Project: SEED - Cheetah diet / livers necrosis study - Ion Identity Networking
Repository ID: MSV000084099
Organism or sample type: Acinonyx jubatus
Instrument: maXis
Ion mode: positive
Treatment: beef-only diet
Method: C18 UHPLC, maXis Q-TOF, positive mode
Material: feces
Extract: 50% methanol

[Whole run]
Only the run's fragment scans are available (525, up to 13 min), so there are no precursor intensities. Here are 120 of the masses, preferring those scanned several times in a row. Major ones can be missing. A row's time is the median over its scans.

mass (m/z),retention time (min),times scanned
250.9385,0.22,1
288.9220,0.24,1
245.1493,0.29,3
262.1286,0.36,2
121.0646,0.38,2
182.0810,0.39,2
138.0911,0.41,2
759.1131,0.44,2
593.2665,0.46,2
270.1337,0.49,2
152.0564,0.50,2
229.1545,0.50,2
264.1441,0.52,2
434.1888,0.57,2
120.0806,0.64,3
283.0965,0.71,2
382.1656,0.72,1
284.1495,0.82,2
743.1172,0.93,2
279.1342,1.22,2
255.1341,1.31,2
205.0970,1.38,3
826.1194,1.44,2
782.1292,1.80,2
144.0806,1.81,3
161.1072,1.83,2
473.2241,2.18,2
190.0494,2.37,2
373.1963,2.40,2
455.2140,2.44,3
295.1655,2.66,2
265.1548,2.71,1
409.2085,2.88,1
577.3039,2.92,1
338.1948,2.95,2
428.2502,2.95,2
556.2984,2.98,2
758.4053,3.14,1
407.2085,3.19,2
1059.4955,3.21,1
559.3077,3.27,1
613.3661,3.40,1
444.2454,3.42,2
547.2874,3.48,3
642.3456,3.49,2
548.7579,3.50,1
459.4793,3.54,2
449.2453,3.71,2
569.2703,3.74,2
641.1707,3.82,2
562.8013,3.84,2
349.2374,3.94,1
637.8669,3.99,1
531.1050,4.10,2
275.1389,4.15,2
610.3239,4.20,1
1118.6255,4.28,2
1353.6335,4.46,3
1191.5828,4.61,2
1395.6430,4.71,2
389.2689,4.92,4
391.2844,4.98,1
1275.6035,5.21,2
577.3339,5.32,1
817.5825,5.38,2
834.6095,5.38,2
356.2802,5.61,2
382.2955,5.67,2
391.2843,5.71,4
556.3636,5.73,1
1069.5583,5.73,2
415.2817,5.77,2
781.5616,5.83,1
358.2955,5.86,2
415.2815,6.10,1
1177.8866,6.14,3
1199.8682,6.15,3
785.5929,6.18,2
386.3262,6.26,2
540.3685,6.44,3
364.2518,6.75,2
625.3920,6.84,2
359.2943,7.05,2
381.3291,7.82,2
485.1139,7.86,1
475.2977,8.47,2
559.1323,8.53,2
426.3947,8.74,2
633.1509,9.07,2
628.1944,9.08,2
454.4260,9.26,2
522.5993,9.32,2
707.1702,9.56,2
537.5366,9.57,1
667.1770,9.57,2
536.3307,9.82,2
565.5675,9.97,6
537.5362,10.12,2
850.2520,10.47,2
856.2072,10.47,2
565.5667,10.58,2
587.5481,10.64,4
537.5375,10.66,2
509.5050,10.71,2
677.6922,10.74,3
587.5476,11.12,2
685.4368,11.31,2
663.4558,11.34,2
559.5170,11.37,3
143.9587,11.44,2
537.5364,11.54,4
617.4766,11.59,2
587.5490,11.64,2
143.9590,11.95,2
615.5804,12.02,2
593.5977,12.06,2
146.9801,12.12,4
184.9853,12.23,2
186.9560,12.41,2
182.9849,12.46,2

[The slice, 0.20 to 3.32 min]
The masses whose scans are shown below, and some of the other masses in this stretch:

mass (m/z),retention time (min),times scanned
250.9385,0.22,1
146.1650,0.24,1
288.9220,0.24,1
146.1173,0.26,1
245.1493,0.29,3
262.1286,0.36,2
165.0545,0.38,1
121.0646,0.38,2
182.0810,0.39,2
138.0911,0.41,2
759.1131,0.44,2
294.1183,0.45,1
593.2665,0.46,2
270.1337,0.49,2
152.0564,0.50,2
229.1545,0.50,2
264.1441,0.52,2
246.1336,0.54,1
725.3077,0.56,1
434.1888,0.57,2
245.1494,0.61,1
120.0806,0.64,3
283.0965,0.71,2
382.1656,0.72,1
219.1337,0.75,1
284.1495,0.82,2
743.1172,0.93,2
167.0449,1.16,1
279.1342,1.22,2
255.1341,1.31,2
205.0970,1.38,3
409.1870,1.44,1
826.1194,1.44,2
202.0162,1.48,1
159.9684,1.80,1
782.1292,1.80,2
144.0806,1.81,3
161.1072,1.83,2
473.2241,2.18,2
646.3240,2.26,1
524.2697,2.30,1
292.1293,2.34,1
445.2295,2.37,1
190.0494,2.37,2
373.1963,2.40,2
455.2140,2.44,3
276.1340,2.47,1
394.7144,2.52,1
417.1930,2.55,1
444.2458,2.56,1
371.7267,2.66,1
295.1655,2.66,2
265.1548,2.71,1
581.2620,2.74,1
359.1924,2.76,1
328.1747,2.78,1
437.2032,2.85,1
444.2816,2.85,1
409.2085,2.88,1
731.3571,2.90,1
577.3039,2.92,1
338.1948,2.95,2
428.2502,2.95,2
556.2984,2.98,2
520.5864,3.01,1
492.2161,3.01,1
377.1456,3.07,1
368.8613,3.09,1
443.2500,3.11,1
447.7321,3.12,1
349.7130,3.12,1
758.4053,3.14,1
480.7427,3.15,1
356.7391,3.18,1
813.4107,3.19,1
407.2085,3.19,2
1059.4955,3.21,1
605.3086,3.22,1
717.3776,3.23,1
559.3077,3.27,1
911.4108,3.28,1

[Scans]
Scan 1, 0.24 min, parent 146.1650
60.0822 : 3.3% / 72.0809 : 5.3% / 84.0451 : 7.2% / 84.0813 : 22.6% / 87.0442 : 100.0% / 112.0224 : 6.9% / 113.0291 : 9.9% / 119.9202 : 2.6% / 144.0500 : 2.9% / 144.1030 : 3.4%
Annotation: The ion is C7H20N3+. A better scan would help confirm this. Much of the strong signal is not assigned to this ion.

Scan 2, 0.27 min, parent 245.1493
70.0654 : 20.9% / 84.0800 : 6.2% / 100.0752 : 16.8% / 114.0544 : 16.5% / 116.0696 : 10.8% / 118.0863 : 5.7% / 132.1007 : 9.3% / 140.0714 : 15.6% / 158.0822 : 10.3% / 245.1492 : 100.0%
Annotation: Ion C11H21N2O4+, likely [M]+ of C11H21N2O4; structure open.
Peak assignments: 245.1492 C11H21N2O4+ (precursor); 140.0714 C7H10NO2+; 118.0863 C5H12NO2+; 116.0696 C5H10NO2+; 114.0544 C5H8NO2+; 100.0752 C5H10NO+; 84.0800 C5H10N+; 70.0654 C4H8N+
Ranked candidates for C11H21N2O4 [M]+: C[N+](C)(C)C(CO)C(=O)N1CCCC1C(=O)O (in silico): 0.18; something else: 0.82

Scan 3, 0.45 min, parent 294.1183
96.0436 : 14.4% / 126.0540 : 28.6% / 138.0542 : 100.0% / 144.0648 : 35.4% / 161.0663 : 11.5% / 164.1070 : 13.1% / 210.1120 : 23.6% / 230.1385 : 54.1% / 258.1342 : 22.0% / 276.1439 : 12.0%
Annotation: [M+H]+ of C11H19NO8; probably N-Acetylmuramic Acid, CC(=O)NC1C(O)OC(CO)C(O)C1OC(C)C(=O)O or a near isomer.
Peak assignments: 164.1070 C10H14NO+; 144.0648 C6H10NO3+; 138.0542 C7H8NO2+; 126.0540 C6H8NO2+; 96.0436 C5H6NO+

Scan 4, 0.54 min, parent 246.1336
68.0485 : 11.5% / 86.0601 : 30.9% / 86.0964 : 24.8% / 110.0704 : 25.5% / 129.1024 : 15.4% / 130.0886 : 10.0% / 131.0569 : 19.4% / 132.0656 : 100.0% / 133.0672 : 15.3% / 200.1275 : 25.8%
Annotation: Ion C11H20NO5+, likely [M+H]+ of C11H19NO5; structure open. Likely class: Carboxylic acids and derivatives.
Peak assignments: 200.1275 C10H18NO3+; 132.0656 C5H10NO3+; 86.0964 C5H12N+; 86.0601 C4H8NO+; 68.0485 C4H6N+

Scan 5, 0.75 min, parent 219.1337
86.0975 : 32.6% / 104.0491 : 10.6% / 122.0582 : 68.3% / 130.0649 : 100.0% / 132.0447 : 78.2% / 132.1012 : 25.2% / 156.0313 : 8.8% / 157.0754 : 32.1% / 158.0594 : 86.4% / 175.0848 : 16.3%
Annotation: Tentatively Serylleucine, CC(C)CC(NC(=O)C(N)CO)C(=O)O or a related isomer (C9H18N2O4, [M+H]+).

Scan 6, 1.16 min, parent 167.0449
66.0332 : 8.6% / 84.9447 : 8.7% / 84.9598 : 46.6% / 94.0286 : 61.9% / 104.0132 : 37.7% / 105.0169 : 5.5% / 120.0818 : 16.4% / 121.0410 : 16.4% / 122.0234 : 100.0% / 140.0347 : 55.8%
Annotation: [M+H]+ of C7H6N2O3, probably 6-carbamoylpyridine-2-carboxylic acid, NC(=O)c1cccc(C(=O)O)n1. Likely class: Pyridines and derivatives.
Peak assignments: 140.0347 C6H6NO3+; 122.0234 C6H4NO2+; 94.0286 C5H4NO+; 66.0332 C4H4N+
Ranked candidates for C7H6N2O3 [M+H]+: 6-carbamoylpyridine-2-carboxylic acid, NC(=O)c1cccc(C(=O)O)n1: 0.76; something else: 0.24

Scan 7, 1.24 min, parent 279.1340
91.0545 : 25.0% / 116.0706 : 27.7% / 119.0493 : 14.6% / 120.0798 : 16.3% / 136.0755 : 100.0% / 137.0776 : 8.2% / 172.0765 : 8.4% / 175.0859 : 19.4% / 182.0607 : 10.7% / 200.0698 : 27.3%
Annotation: [M+H]+ of C14H18N2O4; probably tyrosyl-proline, NC(Cc1ccc(O)cc1)C(=O)N1CCCC1C(=O)O or a near isomer.
Peak assignments: 200.0698 C12H10NO2+; 182.0607 C12H8NO+; 175.0859 C10H11N2O+; 172.0765 C11H10NO+; 136.0755 C8H10NO+; 120.0798 C8H10N+; 119.0493 C8H7O+; 116.0706 C5H10NO2+; 91.0545 C7H7+

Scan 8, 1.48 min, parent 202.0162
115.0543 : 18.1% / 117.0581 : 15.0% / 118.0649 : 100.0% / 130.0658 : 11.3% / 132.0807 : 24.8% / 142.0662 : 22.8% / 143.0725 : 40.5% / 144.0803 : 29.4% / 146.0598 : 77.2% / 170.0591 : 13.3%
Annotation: No confident match or formula.

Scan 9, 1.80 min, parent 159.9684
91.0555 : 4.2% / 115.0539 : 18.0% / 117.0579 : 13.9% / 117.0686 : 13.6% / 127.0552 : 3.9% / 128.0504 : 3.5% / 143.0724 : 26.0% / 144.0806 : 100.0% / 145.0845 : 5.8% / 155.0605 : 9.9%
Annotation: No annotation.

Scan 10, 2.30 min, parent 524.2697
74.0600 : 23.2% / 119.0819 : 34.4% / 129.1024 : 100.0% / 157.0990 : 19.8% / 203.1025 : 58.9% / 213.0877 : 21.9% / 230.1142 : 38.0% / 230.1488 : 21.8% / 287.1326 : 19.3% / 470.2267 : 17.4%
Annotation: By mass alone: 129.1024 C6H13N2O+, 119.0819 C4H11N2O2+, 74.0600 C3H8NO+.

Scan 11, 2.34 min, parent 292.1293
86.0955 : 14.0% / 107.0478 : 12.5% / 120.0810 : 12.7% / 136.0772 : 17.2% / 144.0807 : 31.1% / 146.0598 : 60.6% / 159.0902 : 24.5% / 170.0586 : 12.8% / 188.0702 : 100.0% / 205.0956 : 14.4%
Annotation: By mass alone: 144.0807 C10H10N+, 120.0810 C8H10N+. Candidate ion formulas, none certain: C14H18N3O4+ 0.29.

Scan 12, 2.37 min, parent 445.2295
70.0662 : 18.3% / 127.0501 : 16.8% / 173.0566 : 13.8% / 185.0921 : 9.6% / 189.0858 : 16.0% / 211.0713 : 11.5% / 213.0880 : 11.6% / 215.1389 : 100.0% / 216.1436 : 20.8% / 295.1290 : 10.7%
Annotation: Ion C19H33N4O8+, likely [M+H]+ of C19H32N4O8; structure open.
Peak assignments: 295.1290 C14H19N2O5+; 215.1389 C10H19N2O3+; 211.0713 C9H11N2O4+; 189.0858 C7H13N2O4+; 185.0921 C8H13N2O3+; 127.0501 C5H7N2O2+

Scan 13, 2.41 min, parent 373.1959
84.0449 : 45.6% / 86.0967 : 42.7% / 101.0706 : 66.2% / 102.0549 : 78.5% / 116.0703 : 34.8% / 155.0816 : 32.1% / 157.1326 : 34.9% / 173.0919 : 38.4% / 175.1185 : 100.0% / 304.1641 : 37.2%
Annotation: By mass alone: 173.0919 C7H13N2O3+, 155.0816 C7H11N2O2+, 116.0703 C5H10NO2+, 102.0549 C4H8NO2+, 101.0706 C4H9N2O+, 86.0967 C5H12N+, 84.0449 C4H6NO+. Often a marker: 86.0967 (leucine or isoleucine immonium), 84.0449 (glutamate or glutamine fragment); isomers are possible.

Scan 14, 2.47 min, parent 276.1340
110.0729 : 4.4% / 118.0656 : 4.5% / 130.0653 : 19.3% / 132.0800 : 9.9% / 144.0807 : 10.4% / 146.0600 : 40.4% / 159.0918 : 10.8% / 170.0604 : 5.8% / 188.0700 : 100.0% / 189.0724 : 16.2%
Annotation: [M+H]+ of C14H17N3O3; probably Alanyl-tryptophan, CC(N)C(=O)NC(Cc1c[nH]c2ccccc12)C(=O)O or a near isomer.
Peak assignments: 188.0700 C11H10NO2+; 170.0604 C11H8NO+; 159.0918 C10H11N2+; 146.0600 C9H8NO+; 144.0807 C10H10N+; 132.0800 C9H10N+; 130.0653 C9H8N+; 118.0656 C8H8N+

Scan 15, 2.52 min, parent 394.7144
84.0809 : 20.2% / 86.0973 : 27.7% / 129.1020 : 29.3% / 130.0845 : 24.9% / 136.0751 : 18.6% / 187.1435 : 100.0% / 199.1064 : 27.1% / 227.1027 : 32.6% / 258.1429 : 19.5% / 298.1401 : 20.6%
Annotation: By mass alone: 129.1020 C6H13N2O+, 84.0809 C5H10N+. Often a marker: 84.0809 (lysine or pipecolate immonium); isomers are possible.

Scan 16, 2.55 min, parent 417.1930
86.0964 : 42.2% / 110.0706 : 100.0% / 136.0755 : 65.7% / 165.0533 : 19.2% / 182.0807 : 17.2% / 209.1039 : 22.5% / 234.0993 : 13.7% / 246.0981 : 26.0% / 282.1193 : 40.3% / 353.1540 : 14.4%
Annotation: By mass alone: 136.0755 C8H10NO+, 110.0706 C5H8N3+, 86.0964 C5H12N+. Often a marker: 136.0755 (tyrosine immonium), 110.0706 (histidine immonium), 86.0964 (leucine or isoleucine immonium); isomers are possible.

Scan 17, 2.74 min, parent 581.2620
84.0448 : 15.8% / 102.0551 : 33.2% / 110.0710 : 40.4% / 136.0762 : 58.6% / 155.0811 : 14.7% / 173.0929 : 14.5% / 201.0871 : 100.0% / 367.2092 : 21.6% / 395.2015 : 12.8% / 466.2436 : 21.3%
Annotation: By mass alone: 136.0762 C8H10NO+, 110.0710 C5H8N3+, 102.0551 C4H8NO2+, 84.0448 C4H6NO+. Often a marker: 136.0762 (tyrosine immonium), 110.0710 (histidine immonium), 84.0448 (glutamate or glutamine fragment); isomers are possible.

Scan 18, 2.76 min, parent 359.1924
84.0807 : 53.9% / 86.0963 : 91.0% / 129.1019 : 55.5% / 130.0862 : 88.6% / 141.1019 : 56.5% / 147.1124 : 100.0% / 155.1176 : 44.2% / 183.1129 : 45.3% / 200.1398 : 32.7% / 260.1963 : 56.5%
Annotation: Candidate ion formulas, none certain: C15H27N4O6+ 0.50. Top candidate: [M+H]+ of C15H26N4O6. If C15H27N4O6+: fragments: 260.1963 C12H26N3O3+, 200.1398 C9H18N3O2+, 183.1129 C9H15N2O2+, 155.1176 C8H15N2O+, 147.1124 C6H15N2O2+, 141.1019 C7H13N2O+, 130.0862 C6H12NO2+, 129.1019 C6H13N2O+, 86.0963 C5H12N+, 84.0807 C5H10N+.

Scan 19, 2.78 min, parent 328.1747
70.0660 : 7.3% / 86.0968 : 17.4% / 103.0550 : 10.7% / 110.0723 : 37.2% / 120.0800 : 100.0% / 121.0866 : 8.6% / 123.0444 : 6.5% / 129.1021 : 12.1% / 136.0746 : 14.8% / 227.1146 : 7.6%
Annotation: By mass alone: 129.1021 C6H13N2O+, 123.0444 C7H7O2+, 120.0800 C8H10N+, 86.0968 C5H12N+. Often a marker: 120.0800 (phenylalanine immonium), 86.0968 (leucine or isoleucine immonium); isomers are possible.

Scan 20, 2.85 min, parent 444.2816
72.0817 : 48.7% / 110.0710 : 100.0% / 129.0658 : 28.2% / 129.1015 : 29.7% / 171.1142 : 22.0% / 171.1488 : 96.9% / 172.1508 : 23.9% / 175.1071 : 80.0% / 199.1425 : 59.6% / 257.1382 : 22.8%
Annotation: Ion C20H38N5O6+, likely [M+H]+ of C20H37N5O6; structure open.
Peak assignments: 257.1382 C13H21O5+; 175.1071 C7H15N2O3+; 171.1488 C9H19N2O+; 129.1015 C6H13N2O+; 129.0658 C5H9N2O2+; 110.0710 C5H8N3+
Ranked candidates for C20H37N5O6 [M+H]+: CC(NC(=O)C(NC(=O)C(N)C(C)C)C(C)C)C(=O)NCC(=O)NC(C(=O)O)C(C)C (in silico): 0.19; something else: 0.81

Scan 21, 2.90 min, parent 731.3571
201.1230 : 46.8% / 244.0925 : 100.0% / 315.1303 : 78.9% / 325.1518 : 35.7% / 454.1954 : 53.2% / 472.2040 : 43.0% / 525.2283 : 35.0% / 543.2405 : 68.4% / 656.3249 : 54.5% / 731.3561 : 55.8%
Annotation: Ion C30H51N8O13+, likely [M+H]+ of C30H50N8O13; structure open.
Peak assignments: 731.3561 C30H51N8O13+ (precursor); 656.3249 C28H46N7O11+; 543.2405 C22H35N6O10+; 325.1518 C15H17N8O+; 244.0925 C9H14N3O5+; 201.1230 C9H17N2O3+

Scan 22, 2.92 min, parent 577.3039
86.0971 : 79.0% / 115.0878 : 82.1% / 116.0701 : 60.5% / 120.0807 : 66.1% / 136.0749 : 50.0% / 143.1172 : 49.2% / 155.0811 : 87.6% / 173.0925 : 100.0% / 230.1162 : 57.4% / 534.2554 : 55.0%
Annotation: By mass alone: 155.0811 C7H11N2O2+, 120.0807 C8H10N+, 116.0701 C5H10NO2+. Often a marker: 120.0807 (phenylalanine immonium); isomers are possible.

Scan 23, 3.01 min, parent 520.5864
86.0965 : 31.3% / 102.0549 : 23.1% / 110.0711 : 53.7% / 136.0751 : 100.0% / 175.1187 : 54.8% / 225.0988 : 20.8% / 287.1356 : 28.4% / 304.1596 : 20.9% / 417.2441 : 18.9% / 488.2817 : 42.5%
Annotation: By mass alone: 110.0711 C5H8N3+, 102.0549 C4H8NO2+, 86.0965 C5H12N+. Often a marker: 110.0711 (histidine immonium), 86.0965 (leucine or isoleucine immonium); isomers are possible.

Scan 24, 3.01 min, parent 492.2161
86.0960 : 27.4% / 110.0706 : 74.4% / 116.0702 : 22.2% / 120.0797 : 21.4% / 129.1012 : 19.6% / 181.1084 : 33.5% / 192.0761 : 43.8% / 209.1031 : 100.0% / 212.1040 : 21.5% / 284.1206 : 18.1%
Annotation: By mass alone: 116.0702 C5H10NO2+, 110.0706 C5H8N3+, 86.0960 C5H12N+. Often a marker: 110.0706 (histidine immonium), 86.0960 (leucine or isoleucine immonium); isomers are possible.

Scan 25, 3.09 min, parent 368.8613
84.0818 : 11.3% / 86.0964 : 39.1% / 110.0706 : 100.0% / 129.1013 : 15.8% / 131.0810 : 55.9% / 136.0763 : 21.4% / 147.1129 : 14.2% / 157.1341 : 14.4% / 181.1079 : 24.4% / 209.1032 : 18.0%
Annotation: By mass alone: 147.1129 C6H15N2O2+, 131.0810 C5H11N2O2+, 110.0706 C5H8N3+, 86.0964 C5H12N+. Often a marker: 110.0706 (histidine immonium), 86.0964 (leucine or isoleucine immonium); isomers are possible.

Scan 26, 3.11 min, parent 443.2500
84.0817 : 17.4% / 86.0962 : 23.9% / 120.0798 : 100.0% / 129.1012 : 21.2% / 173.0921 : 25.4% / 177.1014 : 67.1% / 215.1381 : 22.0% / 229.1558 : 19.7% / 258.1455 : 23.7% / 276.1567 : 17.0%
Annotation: Ion C20H35N4O7+, likely [M+H]+ of C20H34N4O7; structure open. A better scan would help confirm this.
Peak assignments: 258.1455 C11H20N3O4+; 215.1381 C10H19N2O3+; 177.1014 C10H13N2O+; 173.0921 C7H13N2O3+; 129.1012 C6H13N2O+; 120.0798 C8H10N+; 86.0962 C5H12N+; 84.0817 C5H10N+
Ranked candidates for C20H34N4O7 [M+H]+: CCC(C)C(NC(=O)C1CCCN1C(=O)C(CC(=O)O)NC(=O)C(N)C(C)C)C(=O)O (in silico): 0.05; CC(C)CC(NC(=O)C1CCCN1C(=O)C(CC(=O)O)NC(=O)C(N)C(C)C)C(=O)O (in silico): 0.05; something else: 0.90

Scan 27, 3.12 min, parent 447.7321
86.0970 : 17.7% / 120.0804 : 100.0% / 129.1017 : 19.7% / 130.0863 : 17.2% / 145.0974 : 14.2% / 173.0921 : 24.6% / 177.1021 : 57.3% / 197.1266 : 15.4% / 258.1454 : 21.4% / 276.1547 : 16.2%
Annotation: By mass alone: 173.0921 C7H13N2O3+, 145.0974 C6H13N2O2+, 130.0863 C6H12NO2+, 120.0804 C8H10N+, 86.0970 C5H12N+. Often a marker: 120.0804 (phenylalanine immonium), 86.0970 (leucine or isoleucine immonium); isomers are possible.

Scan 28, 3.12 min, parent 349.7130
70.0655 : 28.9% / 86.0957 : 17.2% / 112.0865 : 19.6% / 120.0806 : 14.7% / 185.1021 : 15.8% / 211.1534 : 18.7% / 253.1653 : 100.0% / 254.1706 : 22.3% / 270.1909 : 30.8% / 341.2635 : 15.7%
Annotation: By mass alone: 120.0806 C8H10N+, 112.0865 C5H10N3+, 86.0957 C5H12N+, 70.0655 C4H8N+. Often a marker: 86.0957 (leucine or isoleucine immonium), 70.0655 (proline immonium); isomers are possible.

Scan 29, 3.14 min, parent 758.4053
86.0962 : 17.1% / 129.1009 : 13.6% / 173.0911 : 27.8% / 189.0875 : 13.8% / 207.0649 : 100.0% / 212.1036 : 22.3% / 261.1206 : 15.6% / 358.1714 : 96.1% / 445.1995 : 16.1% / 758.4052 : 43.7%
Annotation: By mass alone: 86.0962 C5H12N+. Often a marker: 86.0962 (leucine or isoleucine immonium); isomers are possible.

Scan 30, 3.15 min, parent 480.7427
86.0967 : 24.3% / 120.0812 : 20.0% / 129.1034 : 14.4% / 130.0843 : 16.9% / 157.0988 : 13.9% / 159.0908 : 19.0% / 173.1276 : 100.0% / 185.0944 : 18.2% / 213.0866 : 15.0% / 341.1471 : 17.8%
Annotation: By mass alone: 120.0812 C8H10N+, 86.0967 C5H12N+. Often a marker: 120.0812 (phenylalanine immonium), 86.0967 (leucine or isoleucine immonium); isomers are possible.

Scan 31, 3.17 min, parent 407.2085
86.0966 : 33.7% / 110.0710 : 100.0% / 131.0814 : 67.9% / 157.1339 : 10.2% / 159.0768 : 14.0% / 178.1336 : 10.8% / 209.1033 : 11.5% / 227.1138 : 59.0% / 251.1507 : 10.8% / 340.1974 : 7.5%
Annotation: By mass alone: 157.1339 C8H17N2O+, 131.0814 C5H11N2O2+, 110.0710 C5H8N3+, 86.0966 C5H12N+. Often a marker: 110.0710 (histidine immonium), 86.0966 (leucine or isoleucine immonium); isomers are possible. Candidate ion formulas, none certain: C23H27N4O3+ 0.09.

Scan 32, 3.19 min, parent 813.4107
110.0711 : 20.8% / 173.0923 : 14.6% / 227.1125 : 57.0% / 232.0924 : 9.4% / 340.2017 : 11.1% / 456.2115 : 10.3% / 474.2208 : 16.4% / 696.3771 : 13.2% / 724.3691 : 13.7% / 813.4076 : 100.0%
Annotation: Ion C34H57N10O13+, likely [M+H]+ of C34H56N10O13; structure open. A better scan would help confirm this.
Peak assignments: 813.4076 C34H57N10O13+ (precursor); 724.3691 C27H52N10O13+•; 696.3771 C28H54N7O13+; 340.2017 C20H26N3O2+; 232.0924 C8H14N3O5+; 227.1125 C8H19O7+; 173.0923 C7H13N2O3+; 110.0711 C5H8N3+

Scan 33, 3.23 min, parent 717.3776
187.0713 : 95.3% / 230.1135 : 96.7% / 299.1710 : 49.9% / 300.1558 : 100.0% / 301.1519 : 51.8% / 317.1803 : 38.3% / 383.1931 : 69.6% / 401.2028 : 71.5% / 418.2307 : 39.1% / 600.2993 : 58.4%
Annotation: Ion C30H53N8O12+, likely [M+H]+ of C30H52N8O12; structure open. Likely class: Carboxylic acids and derivatives.
Peak assignments: 301.1519 C13H17N8O+; 230.1135 C9H16N3O4+; 187.0713 C7H11N2O4+

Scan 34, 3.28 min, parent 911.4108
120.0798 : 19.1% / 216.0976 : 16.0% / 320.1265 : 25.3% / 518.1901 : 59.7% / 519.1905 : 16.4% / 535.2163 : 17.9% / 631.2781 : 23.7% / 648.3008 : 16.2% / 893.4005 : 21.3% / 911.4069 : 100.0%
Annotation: Best ion formula, uncertain: C38H59N10O16+.
Peak assignments: 911.4069 C38H59N10O16+ (precursor); 893.4005 C38H57N10O15+; 518.1901 C11H32N7O16+; 216.0976 C8H14N3O4+; 120.0798 C8H10N+

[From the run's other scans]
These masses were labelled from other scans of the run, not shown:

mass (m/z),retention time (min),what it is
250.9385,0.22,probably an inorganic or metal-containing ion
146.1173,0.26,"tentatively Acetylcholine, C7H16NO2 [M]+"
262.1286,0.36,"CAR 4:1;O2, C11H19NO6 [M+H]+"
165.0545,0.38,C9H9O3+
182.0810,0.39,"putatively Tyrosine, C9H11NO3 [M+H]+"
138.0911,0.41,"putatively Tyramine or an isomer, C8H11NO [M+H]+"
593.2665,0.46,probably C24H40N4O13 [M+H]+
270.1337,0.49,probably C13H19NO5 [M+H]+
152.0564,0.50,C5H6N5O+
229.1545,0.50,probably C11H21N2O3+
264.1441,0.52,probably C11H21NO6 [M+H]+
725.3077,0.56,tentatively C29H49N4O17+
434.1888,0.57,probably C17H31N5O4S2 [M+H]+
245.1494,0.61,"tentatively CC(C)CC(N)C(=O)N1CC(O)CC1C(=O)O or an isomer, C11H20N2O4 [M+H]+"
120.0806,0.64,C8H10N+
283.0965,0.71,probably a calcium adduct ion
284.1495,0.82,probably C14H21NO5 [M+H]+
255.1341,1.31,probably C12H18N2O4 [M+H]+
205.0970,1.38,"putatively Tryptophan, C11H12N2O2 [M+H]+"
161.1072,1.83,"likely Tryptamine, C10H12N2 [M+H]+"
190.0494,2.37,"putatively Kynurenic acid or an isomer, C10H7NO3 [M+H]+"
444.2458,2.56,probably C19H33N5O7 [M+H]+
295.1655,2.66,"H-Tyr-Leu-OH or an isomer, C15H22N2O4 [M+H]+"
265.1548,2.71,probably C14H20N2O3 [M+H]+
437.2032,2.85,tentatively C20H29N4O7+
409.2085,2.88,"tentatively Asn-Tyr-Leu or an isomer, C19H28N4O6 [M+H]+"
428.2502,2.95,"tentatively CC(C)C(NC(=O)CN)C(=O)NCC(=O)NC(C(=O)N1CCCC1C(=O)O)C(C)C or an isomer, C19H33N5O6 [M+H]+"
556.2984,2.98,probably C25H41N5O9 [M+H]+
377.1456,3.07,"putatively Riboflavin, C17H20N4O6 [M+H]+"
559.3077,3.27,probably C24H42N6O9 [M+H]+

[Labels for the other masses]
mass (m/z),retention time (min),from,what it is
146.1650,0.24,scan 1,probably C7H20N3+ (the spectrum may be mixed)
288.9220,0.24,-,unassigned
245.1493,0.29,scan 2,probably C11H21N2O4 [M]+
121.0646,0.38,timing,probably [M+H-NH3]+ of the molecule that gives 138.0911 (putatively Tyramine or an isomer)
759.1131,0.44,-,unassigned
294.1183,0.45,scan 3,"likely N-Acetylmuramic Acid or an isomer, C11H19NO8 [M+H]+"
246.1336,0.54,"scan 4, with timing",probably [M+H-H2O]+ of the molecule that gives 264.1441 (C11H21NO6)
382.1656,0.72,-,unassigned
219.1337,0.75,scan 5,"tentatively Serylleucine or an isomer, C9H18N2O4 [M+H]+"
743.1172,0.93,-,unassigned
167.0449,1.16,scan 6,"likely 6-carbamoylpyridine-2-carboxylic acid, C7H6N2O3 [M+H]+"
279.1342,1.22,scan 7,"likely tyrosyl-proline or an isomer, C14H18N2O4 [M+H]+"
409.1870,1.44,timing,probably [2M+H]+ of the molecule that gives 205.0970 (putatively Tryptophan)
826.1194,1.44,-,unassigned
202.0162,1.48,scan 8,unassigned
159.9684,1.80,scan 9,unassigned
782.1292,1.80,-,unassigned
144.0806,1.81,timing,probably [M+H-NH3]+ of the molecule that gives 161.1072 (likely Tryptamine)
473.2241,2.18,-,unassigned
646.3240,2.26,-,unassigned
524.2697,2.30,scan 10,unassigned
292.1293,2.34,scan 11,unassigned
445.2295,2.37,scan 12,probably C19H32N4O8 [M+H]+
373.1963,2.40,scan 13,unassigned
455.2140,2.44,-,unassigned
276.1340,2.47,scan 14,"likely Alanyl-tryptophan or an isomer, C14H17N3O3 [M+H]+"
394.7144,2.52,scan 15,unassigned
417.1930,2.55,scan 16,unassigned
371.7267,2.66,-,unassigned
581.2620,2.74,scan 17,unassigned
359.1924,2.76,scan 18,unassigned
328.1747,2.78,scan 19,unassigned
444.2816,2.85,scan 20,probably C20H37N5O6 [M+H]+
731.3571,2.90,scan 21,probably C30H50N8O13 [M+H]+
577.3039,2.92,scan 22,unassigned
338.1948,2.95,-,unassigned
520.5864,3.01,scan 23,unassigned
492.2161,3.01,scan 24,unassigned
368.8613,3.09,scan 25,unassigned
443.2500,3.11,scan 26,probably C20H34N4O7 [M+H]+
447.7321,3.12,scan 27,unassigned
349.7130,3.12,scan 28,unassigned
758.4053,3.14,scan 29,unassigned
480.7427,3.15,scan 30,unassigned
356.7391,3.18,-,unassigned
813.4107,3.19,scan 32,probably C34H56N10O13 [M+H]+
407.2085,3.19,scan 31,unassigned
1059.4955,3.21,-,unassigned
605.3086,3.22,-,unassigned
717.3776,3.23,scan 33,probably C30H52N8O12 [M+H]+
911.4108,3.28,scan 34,tentatively C38H59N10O16+

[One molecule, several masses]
- At 0.41 min, 2 masses probably come from one molecule, putatively Tyramine or an isomer (C8H11NO): 138.0911 [M+H]+ and 121.0646 [M+H-NH3]+.
- At 0.52 min, 2 masses probably come from one molecule, C11H21NO6: 264.1441 [M+H]+ and 246.1336 [M+H-H2O]+.
- At 1.38 min, 2 masses probably come from one molecule, putatively Tryptophan (C11H12N2O2): 205.0970 [M+H]+ and 409.1870 [2M+H]+.
- At 1.83 min, 2 masses probably come from one molecule, likely Tryptamine (C10H12N2): 161.1072 [M+H]+ and 144.0806 [M+H-NH3]+.